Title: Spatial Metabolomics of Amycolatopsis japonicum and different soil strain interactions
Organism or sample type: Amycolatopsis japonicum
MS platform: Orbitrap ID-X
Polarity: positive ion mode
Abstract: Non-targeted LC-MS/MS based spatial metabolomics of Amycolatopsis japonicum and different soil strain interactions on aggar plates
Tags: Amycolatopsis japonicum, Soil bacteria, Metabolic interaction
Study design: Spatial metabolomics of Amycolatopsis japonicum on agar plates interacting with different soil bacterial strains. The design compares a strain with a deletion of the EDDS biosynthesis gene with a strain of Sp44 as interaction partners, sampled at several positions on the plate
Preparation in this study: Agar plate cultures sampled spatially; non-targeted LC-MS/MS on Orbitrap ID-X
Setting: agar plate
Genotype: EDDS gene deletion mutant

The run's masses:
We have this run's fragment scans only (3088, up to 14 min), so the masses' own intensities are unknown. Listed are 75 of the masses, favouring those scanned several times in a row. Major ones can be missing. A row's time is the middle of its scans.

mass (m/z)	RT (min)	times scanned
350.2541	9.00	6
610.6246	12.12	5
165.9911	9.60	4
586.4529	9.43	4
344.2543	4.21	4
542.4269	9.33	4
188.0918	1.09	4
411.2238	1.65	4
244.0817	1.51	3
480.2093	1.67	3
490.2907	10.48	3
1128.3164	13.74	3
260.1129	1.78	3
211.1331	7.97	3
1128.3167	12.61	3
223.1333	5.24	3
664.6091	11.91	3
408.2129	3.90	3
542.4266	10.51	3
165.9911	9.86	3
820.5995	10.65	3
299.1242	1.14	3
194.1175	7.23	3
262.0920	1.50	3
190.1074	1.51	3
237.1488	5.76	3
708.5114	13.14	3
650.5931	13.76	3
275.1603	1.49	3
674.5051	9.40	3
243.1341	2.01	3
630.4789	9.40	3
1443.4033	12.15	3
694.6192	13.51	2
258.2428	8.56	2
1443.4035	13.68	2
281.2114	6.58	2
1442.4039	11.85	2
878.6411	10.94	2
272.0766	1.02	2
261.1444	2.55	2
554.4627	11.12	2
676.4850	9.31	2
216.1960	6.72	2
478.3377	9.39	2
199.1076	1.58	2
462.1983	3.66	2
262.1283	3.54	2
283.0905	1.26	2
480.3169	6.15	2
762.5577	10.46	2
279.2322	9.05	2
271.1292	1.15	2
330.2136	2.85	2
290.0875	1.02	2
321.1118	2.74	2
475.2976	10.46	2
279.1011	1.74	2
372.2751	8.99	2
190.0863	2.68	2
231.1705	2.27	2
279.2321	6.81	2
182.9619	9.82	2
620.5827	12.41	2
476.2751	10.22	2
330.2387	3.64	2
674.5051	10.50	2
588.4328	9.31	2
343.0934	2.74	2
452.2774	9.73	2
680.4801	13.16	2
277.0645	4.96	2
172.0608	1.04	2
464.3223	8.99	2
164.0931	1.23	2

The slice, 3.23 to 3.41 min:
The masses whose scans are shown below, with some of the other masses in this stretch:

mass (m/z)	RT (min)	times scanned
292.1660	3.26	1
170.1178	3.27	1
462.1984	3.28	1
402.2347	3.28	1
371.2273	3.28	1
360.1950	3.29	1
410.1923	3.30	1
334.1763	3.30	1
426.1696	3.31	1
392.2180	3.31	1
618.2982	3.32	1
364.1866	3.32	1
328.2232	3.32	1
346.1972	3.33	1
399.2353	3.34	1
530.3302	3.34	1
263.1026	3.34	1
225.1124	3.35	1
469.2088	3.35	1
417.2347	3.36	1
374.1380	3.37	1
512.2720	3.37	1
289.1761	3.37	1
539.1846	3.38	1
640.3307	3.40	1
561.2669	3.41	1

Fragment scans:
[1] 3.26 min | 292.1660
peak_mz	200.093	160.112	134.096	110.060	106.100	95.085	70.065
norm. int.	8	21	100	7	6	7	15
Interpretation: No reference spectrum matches. Ranked ion formulas (unconfirmed): C15H22N3O3+, score 0.83. Assuming C15H22N3O3+: assigned ions: 160.112 C11H14N+, 134.096 C9H12N+, 110.060 C6H8NO+, 95.085 C7H11+, 70.065 C4H8N+.

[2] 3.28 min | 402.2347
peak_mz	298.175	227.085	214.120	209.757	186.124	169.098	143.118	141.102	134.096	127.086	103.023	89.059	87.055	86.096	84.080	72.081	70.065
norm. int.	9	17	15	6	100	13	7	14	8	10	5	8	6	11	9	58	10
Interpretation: Ion formula probably C17H32N5O6+.
Assigned peaks: 298.175 C14H24N3O4+ loss of C3H8N2O2; 186.124 C8H16N3O2+; 169.098 C8H13N2O2+; 143.118 C7H15N2O+; 141.102 C7H13N2O+; 134.096 C9H12N+; 127.086 C6H11N2O+; 89.059 C4H9O2+; 87.055 C3H7N2O+; 86.096 C5H12N+; 84.080 C5H10N+; 72.081 C4H10N+; 70.065 C4H8N+

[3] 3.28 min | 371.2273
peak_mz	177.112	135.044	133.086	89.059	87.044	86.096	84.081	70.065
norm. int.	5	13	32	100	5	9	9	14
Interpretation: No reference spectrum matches. Formula: undetermined. Low-mass fragments fit 133.086 C6H13O3+, 89.059 C4H9O2+, 86.096 C5H12N+, 84.081 C5H10N+, 70.065 C4H8N+. Possible markers: 133.086 (polyethylene glycol unit), 89.059 (polyethylene glycol unit).

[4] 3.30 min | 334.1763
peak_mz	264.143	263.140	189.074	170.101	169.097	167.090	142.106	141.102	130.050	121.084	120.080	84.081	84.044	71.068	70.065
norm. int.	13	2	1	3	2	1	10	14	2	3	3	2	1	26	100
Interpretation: [M+H]+ of C17H23N3O4; probably Ala-Pro-Phe, CC(N)C(=O)N1CCCC1C(=O)NC(Cc1ccccc1)C(=O)O or a near isomer. Likely class: Polypeptides.
Assigned peaks: 141.102 C7H13N2O+ loss of C10H11NO3; 70.065 C4H8N+

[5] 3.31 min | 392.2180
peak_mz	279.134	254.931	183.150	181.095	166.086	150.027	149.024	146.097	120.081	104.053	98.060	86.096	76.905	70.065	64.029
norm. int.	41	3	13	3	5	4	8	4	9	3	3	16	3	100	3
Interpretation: Tentatively Ile-Pro-Tyr, CCC(C)C(N)C(=O)N1CCCC1C(=O)NC(Cc1ccc(O)cc1)C(=O)O or a related isomer (C20H29N3O5, [M+H]+). Likely class: Carboxylic acids and derivatives.
Structure candidates for C20H29N3O5 [M+H]+, most likely first: Ile-Pro-Tyr, CCC(C)C(N)C(=O)N1CCCC1C(=O)NC(Cc1ccc(O)cc1)C(=O)O (29%); Leu-Pro-Tyr, CC(C)CC(N)C(=O)N1CCCC1C(=O)NC(Cc1ccc(O)cc1)C(=O)O (15%); none of these (56%)
Assigned peaks: 279.134 C14H19N2O4+ loss of C6H11NO; 183.150 C10H19N2O+; 166.086 C9H12NO2+; 149.024 C8H5O3+; 146.097 C10H12N+; 120.081 C8H10N+; 86.096 C5H12N+; 70.065 C4H8N+

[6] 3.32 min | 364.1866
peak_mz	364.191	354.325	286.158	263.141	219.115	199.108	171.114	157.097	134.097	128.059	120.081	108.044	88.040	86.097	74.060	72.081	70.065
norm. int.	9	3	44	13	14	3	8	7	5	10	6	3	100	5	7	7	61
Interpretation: Tentatively Thr-Pro-Phe, CC(O)C(N)C(=O)N1CCCC1C(=O)NC(Cc1ccccc1)C(=O)O or a related isomer (C18H25N3O5, [M+H]+). This scan alone may not settle the call.
Assigned peaks: 263.141 C17H17N3+•; 157.097 C7H13N2O2+; 134.097 C9H12N+; 120.081 C8H10N+; 88.040 C3H6NO2+; 86.097 C5H12N+; 74.060 C3H8NO+; 72.081 C4H10N+; 70.065 C4H8N+

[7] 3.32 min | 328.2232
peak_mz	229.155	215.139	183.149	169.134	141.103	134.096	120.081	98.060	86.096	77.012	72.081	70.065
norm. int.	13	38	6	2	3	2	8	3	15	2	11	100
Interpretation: C16H30N3O4+; most likely C16H29N3O4 as [M+H]+. No structure assigned.
Structure candidates for C16H29N3O4 [M+H]+, most likely first: Ile-Pro-Val, CCC(C)C(N)C(=O)N1CCCC1C(=O)NC(C(=O)O)C(C)C (28%); Leu-Pro-Val, CC(C)CC(N)C(=O)N1CCCC1C(=O)NC(C(=O)O)C(C)C (10%); CCC(C)C(NC(=O)C1CCCN1C(=O)C(N)C(C)C)C(=O)O (3%); none of these (59%)
Assigned peaks: 229.155 C11H21N2O3+ loss of C5H9NO; 215.139 C10H19N2O3+ loss of C6H11NO; 183.149 C10H19N2O+ loss of C6H11NO3; 120.081 C8H10N+; 86.096 C5H12N+; 72.081 C4H10N+; 70.065 C4H8N+

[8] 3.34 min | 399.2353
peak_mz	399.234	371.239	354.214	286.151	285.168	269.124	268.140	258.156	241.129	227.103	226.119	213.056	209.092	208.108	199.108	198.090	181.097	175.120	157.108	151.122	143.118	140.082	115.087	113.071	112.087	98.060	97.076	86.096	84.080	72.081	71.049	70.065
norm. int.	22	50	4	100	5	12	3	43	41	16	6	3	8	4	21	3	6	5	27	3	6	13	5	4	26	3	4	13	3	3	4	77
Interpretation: Ion formula probably C17H31N6O5+.
Assigned peaks: 399.234 C17H31N6O5+ precursor; 371.239 C16H31N6O4+ loss of CO; 286.151 C11H20N5O4+ loss of C6H11NO; 269.124 C11H17N4O4+ loss of C6H14N2O; 258.156 C10H20N5O3+ loss of C7H11NO2; 241.129 C10H17N4O3+ loss of C7H14N2O2; 227.103 C10H15N2O4+ loss of C7H16N4O; 209.092 C10H13N2O3+ loss of C7H18N4O2; 208.108 C10H14N3O2+ loss of C7H17N3O3; 199.108 C9H15N2O3+; 181.097 C9H13N2O2+; 175.120 C6H15N4O2+; 157.108 C6H13N4O+; 143.118 C7H15N2O+; 140.082 C6H10N3O+; 115.087 C5H11N2O+; 112.087 C5H10N3+; 86.096 C5H12N+; 70.065 C4H8N+

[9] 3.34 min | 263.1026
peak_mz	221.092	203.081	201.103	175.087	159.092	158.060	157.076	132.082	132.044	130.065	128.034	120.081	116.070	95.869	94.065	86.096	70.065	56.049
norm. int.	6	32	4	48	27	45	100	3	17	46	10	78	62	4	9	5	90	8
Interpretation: Composition C13H15N2O4+; not identified further.
Structure candidates for C13H14N2O4 [M+H]+, most likely first: CC(=O)N1C(C(=O)O)CC2(O)c3ccccc3NC12 (16%); none of these (84%)
Assigned peaks: 221.092 C11H13N2O3+ loss of C2H2O; 203.081 C11H11N2O2+ loss of C2H4O2; 175.087 C10H11N2O+ loss of C3H4O3; 159.092 C10H11N2+ loss of C3H4O4; 158.060 C10H8NO+ loss of C3H7NO3; 157.076 C10H9N2+ loss of C3H6O4; 132.044 C8H6NO+ loss of C5H9NO3; 130.065 C9H8N+ loss of C4H7NO4; 128.034 C5H6NO3+ loss of C8H9NO; 120.081 C8H10N+ loss of C5H5NO4; 116.070 C5H10NO2+ loss of C8H5NO2; 94.065 C6H8N+ loss of C7H7NO4; 70.065 C4H8N+ loss of C9H7NO4; 56.049 C3H6N+

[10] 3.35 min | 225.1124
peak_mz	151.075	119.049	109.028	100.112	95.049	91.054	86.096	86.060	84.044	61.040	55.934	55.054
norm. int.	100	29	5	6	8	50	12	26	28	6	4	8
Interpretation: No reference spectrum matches. Formula: undetermined. Low-mass fragments fit 151.075 C9H11O2+, 109.028 C6H5O2+, 95.049 C6H7O+, 91.054 C7H7+, 86.096 C5H12N+, 86.060 C4H8NO+, 55.054 C4H7+. Possible markers: 91.054 (benzyl or tropylium).

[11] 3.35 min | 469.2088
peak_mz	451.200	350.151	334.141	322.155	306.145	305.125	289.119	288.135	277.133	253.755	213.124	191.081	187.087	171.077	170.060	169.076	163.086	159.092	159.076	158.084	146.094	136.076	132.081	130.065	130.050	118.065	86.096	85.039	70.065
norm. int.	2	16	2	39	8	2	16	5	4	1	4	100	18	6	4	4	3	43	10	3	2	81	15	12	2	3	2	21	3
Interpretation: Tentatively CC(O)C(NC(=O)C(Cc1c[nH]c2ccccc12)NC(=O)C(N)Cc1ccc(O)cc1)C(=O)O or a related isomer (C24H28N4O6, [M+H]+). Likely class: Polypeptides.
Assigned peaks: 322.155 C19H20N3O2+ loss of C5H9NO4; 306.145 C15H20N3O4+ loss of C9H9NO2; 277.133 C18H17N2O+ loss of C6H12N2O5; 191.081 C10H11N2O2+; 187.087 C11H11N2O+; 171.077 C7H11N2O3+; 159.092 C10H11N2+; 159.076 C6H11N2O3+; 136.076 C8H10NO+; 132.081 C9H10N+; 130.065 C9H8N+; 85.039 C3H5N2O+

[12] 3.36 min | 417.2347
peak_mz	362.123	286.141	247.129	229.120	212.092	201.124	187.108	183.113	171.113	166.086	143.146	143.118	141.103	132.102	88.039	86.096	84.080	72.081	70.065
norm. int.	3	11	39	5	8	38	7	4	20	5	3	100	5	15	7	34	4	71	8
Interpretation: C18H33N4O7+; most likely C18H32N4O7 as [M+H]+. No structure assigned. Likely class: Polypeptides.
Structure candidates for C18H32N4O7 [M+H]+, most likely first: CC(C)CC(NC(=O)CN)C(=O)NC(C(=O)NC(CCC(=O)O)C(=O)O)C(C)C (in silico) (10%); CCC(C)C(NC(=O)CN)C(=O)NC(C(=O)NC(CCC(=O)O)C(=O)O)C(C)C (in silico) (3%); none of these (87%)
Assigned peaks: 247.129 C10H19N2O5+ loss of C8H14N2O2; 212.092 C10H14NO4+; 201.124 C9H17N2O3+; 187.108 C8H15N2O3+; 183.113 C9H15N2O2+; 171.113 C8H15N2O2+; 166.086 C9H12NO2+; 143.118 C7H15N2O+; 141.103 C7H13N2O+; 132.102 C6H14NO2+; 88.039 C3H6NO2+; 86.096 C5H12N+; 72.081 C4H10N+; 70.065 C4H8N+

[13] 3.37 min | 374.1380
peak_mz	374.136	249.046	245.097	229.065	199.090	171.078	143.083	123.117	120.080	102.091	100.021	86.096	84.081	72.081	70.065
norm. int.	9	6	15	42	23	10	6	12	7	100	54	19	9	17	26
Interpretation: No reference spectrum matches. Formula: undetermined. Low-mass fragments fit 123.117 C9H15+, 120.080 C8H10N+, 102.091 C5H12NO+, 86.096 C5H12N+, 84.081 C5H10N+, 72.081 C4H10N+, 70.065 C4H8N+. Possible markers: 86.096 (leucine or isoleucine immonium), 70.065 (proline immonium).

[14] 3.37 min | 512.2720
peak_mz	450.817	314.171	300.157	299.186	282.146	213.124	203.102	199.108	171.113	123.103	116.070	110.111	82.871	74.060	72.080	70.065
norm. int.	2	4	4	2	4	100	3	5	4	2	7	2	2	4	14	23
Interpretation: Ion formula probably C23H38N5O8+. This ion alone may not settle the call.
Assigned peaks: 213.124 C10H17N2O3+; 199.108 C9H15N2O3+; 171.113 C8H15N2O2+; 116.070 C5H10NO2+; 74.060 C3H8NO+; 72.080 C4H10N+; 70.065 C4H8N+

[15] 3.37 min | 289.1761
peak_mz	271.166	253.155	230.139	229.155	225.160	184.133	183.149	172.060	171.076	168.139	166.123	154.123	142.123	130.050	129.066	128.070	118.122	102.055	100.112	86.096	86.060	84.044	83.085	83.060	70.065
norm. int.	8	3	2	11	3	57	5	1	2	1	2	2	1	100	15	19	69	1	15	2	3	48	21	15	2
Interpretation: C13H25N2O5+; most likely C13H24N2O5 as [M+H]+. No structure assigned. Likely class: Carboxylic acids and derivatives.
Assigned peaks: 229.155 C11H21N2O3+ loss of C2H4O2; 184.133 C10H18NO2+ loss of C3H7NO3; 183.149 C10H19N2O+ loss of C3H6O4; 130.050 C5H8NO3+ loss of C8H17NO2; 129.066 C5H9N2O2+ loss of C8H16O3; 128.070 C6H10NO2+ loss of C7H15NO3; 118.122 C6H16NO+ loss of C7H9NO4; 100.112 C6H14N+ loss of C7H11NO5; 84.044 C4H6NO+; 83.085 C6H11+; 83.060 C4H7N2+

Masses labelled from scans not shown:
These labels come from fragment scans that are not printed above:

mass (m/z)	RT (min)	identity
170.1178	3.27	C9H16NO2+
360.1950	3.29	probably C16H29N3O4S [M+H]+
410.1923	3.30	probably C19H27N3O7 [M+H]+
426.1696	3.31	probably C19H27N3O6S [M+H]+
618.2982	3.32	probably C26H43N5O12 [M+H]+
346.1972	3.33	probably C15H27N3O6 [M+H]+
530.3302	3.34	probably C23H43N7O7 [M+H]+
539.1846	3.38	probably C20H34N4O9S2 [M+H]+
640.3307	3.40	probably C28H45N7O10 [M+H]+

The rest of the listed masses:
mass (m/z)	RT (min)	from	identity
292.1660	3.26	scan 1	unknown
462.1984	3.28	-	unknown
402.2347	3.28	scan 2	tentatively C17H32N5O6+
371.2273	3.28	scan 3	unknown
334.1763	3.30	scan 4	likely Ala-Pro-Phe or an isomer, C17H23N3O4 [M+H]+
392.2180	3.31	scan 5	tentatively Ile-Pro-Tyr or an isomer, C20H29N3O5 [M+H]+
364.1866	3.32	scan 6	tentatively Thr-Pro-Phe or an isomer, C18H25N3O5 [M+H]+
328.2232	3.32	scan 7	probably C16H29N3O4 [M+H]+
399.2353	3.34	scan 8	tentatively C17H31N6O5+
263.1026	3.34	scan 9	C13H15N2O4+
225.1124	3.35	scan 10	unknown
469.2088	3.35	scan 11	tentatively CC(O)C(NC(=O)C(Cc1c[nH]c2ccccc12)NC(=O)C(N)Cc1ccc(O)cc1)C(=O)O or an isomer, C24H28N4O6 [M+H]+
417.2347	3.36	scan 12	probably C18H32N4O7 [M+H]+
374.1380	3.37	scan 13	unknown
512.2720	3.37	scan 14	tentatively C23H38N5O8+
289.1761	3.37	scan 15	probably C13H24N2O5 [M+H]+
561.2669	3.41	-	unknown